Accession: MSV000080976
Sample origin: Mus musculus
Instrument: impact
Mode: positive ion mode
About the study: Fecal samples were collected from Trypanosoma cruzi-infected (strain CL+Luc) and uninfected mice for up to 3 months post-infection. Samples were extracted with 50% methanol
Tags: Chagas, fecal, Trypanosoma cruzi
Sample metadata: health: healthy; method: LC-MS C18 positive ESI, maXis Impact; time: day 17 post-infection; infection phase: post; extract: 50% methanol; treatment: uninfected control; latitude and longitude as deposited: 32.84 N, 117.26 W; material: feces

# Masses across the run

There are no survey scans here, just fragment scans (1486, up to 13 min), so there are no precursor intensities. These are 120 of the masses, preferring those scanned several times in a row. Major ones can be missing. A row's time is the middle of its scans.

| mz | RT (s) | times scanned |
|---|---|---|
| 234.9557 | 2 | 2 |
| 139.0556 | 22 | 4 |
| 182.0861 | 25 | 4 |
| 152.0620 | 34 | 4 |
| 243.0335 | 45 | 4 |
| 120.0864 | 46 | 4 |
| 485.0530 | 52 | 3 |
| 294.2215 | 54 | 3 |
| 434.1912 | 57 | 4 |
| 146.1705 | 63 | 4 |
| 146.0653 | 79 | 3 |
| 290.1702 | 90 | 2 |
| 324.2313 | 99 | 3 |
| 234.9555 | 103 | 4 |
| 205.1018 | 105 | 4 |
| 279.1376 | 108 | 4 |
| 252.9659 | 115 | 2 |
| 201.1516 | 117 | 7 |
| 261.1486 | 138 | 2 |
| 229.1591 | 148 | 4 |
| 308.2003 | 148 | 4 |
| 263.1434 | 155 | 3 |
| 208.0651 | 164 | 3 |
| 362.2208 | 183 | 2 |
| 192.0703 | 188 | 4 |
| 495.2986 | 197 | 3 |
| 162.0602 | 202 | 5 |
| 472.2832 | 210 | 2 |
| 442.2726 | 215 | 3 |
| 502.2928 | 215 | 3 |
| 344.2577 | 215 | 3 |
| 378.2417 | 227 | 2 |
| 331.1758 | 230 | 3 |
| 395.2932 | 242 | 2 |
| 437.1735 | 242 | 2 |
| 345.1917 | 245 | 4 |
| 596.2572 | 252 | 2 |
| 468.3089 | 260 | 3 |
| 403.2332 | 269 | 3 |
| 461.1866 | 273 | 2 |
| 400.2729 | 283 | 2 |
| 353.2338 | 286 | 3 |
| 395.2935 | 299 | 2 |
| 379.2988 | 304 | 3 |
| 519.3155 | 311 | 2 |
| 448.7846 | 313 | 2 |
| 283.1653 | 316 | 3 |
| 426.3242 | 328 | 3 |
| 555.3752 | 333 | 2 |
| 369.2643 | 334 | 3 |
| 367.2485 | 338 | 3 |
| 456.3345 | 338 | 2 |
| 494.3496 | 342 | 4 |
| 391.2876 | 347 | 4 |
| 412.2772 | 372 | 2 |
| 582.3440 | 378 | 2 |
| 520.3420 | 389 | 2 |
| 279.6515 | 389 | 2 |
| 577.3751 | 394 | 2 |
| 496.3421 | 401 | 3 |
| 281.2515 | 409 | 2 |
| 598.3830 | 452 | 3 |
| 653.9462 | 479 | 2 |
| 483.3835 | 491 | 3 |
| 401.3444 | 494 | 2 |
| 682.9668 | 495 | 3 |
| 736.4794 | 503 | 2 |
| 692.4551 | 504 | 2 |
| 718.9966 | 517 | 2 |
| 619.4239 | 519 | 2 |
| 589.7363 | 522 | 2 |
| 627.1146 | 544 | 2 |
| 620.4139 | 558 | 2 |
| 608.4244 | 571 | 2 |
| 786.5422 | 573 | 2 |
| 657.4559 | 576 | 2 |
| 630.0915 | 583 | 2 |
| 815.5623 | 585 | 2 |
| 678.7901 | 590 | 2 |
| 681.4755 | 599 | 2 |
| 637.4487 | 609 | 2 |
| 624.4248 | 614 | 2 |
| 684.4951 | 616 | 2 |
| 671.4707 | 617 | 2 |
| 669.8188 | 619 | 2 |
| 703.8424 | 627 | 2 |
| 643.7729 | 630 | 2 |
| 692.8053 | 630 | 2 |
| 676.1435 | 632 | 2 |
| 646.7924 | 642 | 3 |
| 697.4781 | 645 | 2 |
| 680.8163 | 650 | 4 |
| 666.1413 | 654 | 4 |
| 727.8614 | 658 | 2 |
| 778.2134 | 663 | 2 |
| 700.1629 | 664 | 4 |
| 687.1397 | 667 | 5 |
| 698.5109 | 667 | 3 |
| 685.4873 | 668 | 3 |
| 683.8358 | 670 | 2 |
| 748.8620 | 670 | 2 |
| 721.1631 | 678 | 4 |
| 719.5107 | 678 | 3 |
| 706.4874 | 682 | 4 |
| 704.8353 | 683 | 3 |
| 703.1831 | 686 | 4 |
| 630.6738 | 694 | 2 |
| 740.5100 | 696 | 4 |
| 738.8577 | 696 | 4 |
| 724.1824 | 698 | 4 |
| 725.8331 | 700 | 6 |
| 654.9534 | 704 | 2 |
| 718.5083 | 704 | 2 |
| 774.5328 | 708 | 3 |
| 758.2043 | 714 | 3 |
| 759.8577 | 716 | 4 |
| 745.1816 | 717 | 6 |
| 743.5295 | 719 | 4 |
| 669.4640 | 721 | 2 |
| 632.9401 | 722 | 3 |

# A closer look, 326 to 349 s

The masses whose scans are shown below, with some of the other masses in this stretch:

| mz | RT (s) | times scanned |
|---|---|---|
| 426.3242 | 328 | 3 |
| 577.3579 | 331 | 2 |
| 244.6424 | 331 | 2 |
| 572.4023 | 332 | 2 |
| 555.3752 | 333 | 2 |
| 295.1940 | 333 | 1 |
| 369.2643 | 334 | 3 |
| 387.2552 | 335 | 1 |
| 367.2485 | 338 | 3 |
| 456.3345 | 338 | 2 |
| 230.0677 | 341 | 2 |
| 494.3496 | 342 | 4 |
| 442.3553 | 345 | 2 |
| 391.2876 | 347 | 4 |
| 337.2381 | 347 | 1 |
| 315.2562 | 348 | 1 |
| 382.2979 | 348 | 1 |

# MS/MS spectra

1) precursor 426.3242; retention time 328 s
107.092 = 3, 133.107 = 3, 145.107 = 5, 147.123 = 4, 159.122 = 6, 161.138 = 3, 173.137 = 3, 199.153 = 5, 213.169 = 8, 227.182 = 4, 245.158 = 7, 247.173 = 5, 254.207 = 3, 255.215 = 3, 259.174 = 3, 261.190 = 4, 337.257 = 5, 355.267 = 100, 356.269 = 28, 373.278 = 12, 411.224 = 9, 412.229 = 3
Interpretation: [M+NH4]+ of C24H40O5; probably cholic acid, CC(CCC(=O)O)C1CCC2C3C(O)CC4CC(O)CCC4(C)C3CC(O)C12C or a near isomer. Likely class: Steroids and steroid derivatives. A better scan would help confirm this.
Peak assignments: 337.257 C24H33O+; 355.267 C24H35O2+; 373.278 C24H37O3+ (loss of 2 H2O + NH3)
Structure candidates for C24H40O5 [M+NH4]+, most likely first: cholic acid, CC(CCC(=O)O)C1CCC2C3C(O)CC4CC(O)CCC4(C)C3CC(O)C12C (10%); 1,3,12-Trihydroxycholan-24-oic acid, CC(CCC(=O)O)C1CCC2C3CCC4CC(O)CC(O)C4(C)C3CC(O)C12C (5%); CC(CCC(=O)O)C1CC(O)C2C3CCC4CC(O)CCC4(C)C3C(O)CC12C (3%); other (82%)

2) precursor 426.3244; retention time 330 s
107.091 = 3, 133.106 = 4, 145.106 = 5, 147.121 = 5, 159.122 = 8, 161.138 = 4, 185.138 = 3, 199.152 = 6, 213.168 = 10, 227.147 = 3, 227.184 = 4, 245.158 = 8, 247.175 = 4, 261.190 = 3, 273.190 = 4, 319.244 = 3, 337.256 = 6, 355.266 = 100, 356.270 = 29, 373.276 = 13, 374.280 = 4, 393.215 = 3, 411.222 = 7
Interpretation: [M+NH4]+ of C24H40O5; probably cholic acid, CC(CCC(=O)O)C1CCC2C3C(O)CC4CC(O)CCC4(C)C3CC(O)C12C or a near isomer. Likely class: Steroids and steroid derivatives. A better scan would help confirm this.
Peak assignments: 337.256 C24H33O+; 355.266 C24H35O2+; 373.276 C24H37O3+ (loss of 2 H2O + NH3)
Structure candidates for C24H40O5 [M+NH4]+, most likely first: cholic acid, CC(CCC(=O)O)C1CCC2C3C(O)CC4CC(O)CCC4(C)C3CC(O)C12C (10%); 1,3,12-Trihydroxycholan-24-oic acid, CC(CCC(=O)O)C1CCC2C3CCC4CC(O)CC(O)C4(C)C3CC(O)C12C (5%); CC(CCC(=O)O)C1CC(O)C2C3CCC4CC(O)CCC4(C)C3C(O)CC12C (3%); other (82%)

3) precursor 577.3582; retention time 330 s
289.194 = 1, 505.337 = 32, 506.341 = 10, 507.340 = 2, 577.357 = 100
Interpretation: Likely formula C27H54O11 ([M+Na]+, ion C27H54NaO11+). This ion alone may not settle the call.

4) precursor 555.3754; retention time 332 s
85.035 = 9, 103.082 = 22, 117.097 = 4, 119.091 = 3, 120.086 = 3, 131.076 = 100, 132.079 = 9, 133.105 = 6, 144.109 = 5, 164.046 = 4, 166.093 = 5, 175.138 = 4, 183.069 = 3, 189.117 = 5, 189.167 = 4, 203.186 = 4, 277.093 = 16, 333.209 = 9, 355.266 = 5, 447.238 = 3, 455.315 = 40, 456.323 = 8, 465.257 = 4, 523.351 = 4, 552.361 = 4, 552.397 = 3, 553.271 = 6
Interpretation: Elutes with scan 3, and the two masses fit one molecule, C27H54O11, as [M+Na]+ there and [M+H]+ here. That would make the ion C27H55O11+.

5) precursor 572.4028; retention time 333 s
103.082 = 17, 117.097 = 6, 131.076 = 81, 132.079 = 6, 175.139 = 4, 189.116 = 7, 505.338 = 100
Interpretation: Elutes with scan 3, and together they fit one molecule, C27H54O11, as [M+Na]+ there and [M+NH4]+ here. So this ion is probably C27H58NO11+.
Peak assignments: 505.338 C26H49O9+
Structure candidates for C27H54O11 [M+NH4]+, most likely first: CC(O)COC(C)COC(C)COC(C)COC(C)COC(C)COC(C)COC(C)COC(C)C(=O)O (in silico) (17%); CC(O)COC(C)COC(C)COC(C)C(=O)OC(C)COC(C)COC(C)COC(C)COC(C)CO (5%); CC(O)COC(C)COC(C)COC(C)COC(C)COC(C)COC(C)COC(C)COCCC(=O)O (3%); other (75%)

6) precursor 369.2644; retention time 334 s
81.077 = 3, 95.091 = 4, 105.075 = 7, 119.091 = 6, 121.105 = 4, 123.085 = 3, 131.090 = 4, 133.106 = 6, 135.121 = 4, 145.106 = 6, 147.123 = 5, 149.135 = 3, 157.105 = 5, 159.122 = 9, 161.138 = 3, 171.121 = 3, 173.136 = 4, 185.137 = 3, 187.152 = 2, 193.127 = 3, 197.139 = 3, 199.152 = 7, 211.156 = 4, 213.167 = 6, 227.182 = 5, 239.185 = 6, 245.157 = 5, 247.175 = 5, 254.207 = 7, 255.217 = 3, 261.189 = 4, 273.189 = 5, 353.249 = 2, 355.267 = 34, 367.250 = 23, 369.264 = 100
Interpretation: Tentative composition C21H37O5+. This ion alone may not settle the call.

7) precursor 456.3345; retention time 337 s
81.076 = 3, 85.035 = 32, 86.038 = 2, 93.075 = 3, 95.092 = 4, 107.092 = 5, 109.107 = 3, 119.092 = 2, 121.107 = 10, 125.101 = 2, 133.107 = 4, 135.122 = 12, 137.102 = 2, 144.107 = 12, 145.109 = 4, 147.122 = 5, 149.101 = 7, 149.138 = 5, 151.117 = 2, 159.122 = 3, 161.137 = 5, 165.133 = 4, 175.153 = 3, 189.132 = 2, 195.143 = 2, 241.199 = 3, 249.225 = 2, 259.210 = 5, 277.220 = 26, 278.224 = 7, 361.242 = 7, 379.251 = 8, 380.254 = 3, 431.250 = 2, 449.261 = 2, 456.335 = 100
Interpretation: Tentative composition C25H46NO6+.

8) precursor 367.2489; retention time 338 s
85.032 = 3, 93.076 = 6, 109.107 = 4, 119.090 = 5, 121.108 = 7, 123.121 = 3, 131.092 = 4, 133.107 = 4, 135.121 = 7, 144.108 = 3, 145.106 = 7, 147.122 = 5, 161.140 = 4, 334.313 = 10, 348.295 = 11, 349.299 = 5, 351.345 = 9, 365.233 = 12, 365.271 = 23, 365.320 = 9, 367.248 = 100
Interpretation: Tentative composition C21H35O5+. The call may need more than this one scan.

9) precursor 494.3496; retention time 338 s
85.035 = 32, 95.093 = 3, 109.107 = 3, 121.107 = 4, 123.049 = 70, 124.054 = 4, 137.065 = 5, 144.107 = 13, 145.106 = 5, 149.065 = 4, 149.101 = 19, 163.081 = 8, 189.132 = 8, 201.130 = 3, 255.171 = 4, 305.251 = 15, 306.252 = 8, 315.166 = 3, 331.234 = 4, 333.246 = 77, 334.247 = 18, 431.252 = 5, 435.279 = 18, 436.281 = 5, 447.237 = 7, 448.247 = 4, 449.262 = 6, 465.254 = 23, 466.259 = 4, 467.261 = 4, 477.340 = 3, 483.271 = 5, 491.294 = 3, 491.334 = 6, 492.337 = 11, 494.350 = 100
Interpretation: Tentative composition C28H48NO6+.

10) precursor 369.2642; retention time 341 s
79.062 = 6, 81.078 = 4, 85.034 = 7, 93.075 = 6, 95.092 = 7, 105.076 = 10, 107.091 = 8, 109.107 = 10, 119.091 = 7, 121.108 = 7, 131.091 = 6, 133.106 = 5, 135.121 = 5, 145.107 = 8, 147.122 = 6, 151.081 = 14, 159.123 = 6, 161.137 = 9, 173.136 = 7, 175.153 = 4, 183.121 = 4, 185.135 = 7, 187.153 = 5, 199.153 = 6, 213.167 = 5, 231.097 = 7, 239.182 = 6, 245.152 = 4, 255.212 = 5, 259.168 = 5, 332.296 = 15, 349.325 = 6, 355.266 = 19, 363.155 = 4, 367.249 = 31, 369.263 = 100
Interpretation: Tentative composition C21H37O5+. A better scan would help confirm this.

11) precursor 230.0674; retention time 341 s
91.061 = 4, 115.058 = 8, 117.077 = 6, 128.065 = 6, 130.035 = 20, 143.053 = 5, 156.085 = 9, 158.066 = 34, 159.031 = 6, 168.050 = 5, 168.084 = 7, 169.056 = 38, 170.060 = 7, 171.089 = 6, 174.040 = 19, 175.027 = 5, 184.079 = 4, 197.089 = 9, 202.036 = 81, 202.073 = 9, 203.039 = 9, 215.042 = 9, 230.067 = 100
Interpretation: Precursor loses CO to 202.073, C2H4 to 202.036. Ranked ion formulas (unconfirmed): C10H16NOS2+ 0.20. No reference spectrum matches.

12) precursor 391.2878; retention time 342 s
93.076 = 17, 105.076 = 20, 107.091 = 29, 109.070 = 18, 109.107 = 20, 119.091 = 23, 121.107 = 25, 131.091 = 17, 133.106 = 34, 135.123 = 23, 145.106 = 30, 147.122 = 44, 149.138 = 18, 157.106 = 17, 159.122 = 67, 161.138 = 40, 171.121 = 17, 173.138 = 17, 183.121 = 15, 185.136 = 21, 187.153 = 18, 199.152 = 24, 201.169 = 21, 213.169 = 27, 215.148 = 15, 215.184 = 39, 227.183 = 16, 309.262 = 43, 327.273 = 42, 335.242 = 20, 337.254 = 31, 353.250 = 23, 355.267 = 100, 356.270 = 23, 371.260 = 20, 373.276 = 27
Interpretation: Composition C24H39O4+; not identified further. A better scan would help confirm this. Some main peaks are unassigned, so the spectrum may be mixed.

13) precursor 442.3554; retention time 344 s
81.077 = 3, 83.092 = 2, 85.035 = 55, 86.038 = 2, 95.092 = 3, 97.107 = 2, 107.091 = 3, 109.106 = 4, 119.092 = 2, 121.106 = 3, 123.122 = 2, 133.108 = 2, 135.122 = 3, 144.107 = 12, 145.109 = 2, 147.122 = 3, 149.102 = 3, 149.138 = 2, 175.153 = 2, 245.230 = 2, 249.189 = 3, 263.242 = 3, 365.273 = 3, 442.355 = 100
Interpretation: Tentative composition C25H48NO5+. A better scan would help confirm this.

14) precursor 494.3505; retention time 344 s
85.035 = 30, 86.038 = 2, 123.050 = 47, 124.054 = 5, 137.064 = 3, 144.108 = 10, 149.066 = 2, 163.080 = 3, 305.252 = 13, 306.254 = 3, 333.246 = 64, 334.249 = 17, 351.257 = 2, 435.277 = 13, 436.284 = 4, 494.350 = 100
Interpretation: Tentative composition C28H48NO6+. A better scan would help confirm this.

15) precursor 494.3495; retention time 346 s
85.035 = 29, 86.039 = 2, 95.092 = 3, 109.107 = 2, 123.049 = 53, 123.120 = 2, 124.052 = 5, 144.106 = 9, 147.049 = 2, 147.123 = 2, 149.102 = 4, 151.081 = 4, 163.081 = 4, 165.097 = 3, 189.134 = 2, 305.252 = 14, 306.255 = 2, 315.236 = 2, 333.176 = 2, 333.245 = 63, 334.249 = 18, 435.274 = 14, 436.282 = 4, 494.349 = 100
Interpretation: Tentative composition C28H48NO6+.

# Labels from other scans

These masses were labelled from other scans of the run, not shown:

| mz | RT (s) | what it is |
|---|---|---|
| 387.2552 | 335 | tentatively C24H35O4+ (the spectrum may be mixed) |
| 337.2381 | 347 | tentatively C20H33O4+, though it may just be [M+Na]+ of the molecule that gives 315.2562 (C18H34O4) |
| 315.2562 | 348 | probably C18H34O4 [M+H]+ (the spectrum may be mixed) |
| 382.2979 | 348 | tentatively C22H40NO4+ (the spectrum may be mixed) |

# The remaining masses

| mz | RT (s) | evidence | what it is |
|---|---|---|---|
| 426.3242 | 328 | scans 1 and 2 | likely cholic acid or an isomer, C24H40O5 [M+NH4]+ |
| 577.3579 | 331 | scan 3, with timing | probably [M+Na]+ of the molecule that gives 572.4023 (C27H54O11) |
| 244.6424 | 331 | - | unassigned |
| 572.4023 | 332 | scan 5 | probably C27H54O11 [M+NH4]+ |
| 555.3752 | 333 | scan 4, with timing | probably [M+H]+ of the molecule that gives 572.4023 (C27H54O11) |
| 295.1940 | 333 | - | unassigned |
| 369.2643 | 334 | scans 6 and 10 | tentatively C21H37O5+ |
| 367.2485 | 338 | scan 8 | tentatively C21H35O5+ |
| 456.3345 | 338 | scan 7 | tentatively C25H46NO6+ |
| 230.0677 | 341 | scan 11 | unassigned |
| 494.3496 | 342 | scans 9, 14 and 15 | tentatively C28H48NO6+ |
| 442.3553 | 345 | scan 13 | tentatively C25H48NO5+ |
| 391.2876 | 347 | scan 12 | probably C24H39O4+ (the spectrum may be mixed) |

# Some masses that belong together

- At 332 s, 3 masses probably come from one molecule, C27H54O11: 572.4023 [M+NH4]+, 555.3752 [M+H]+ and 577.3579 [M+Na]+.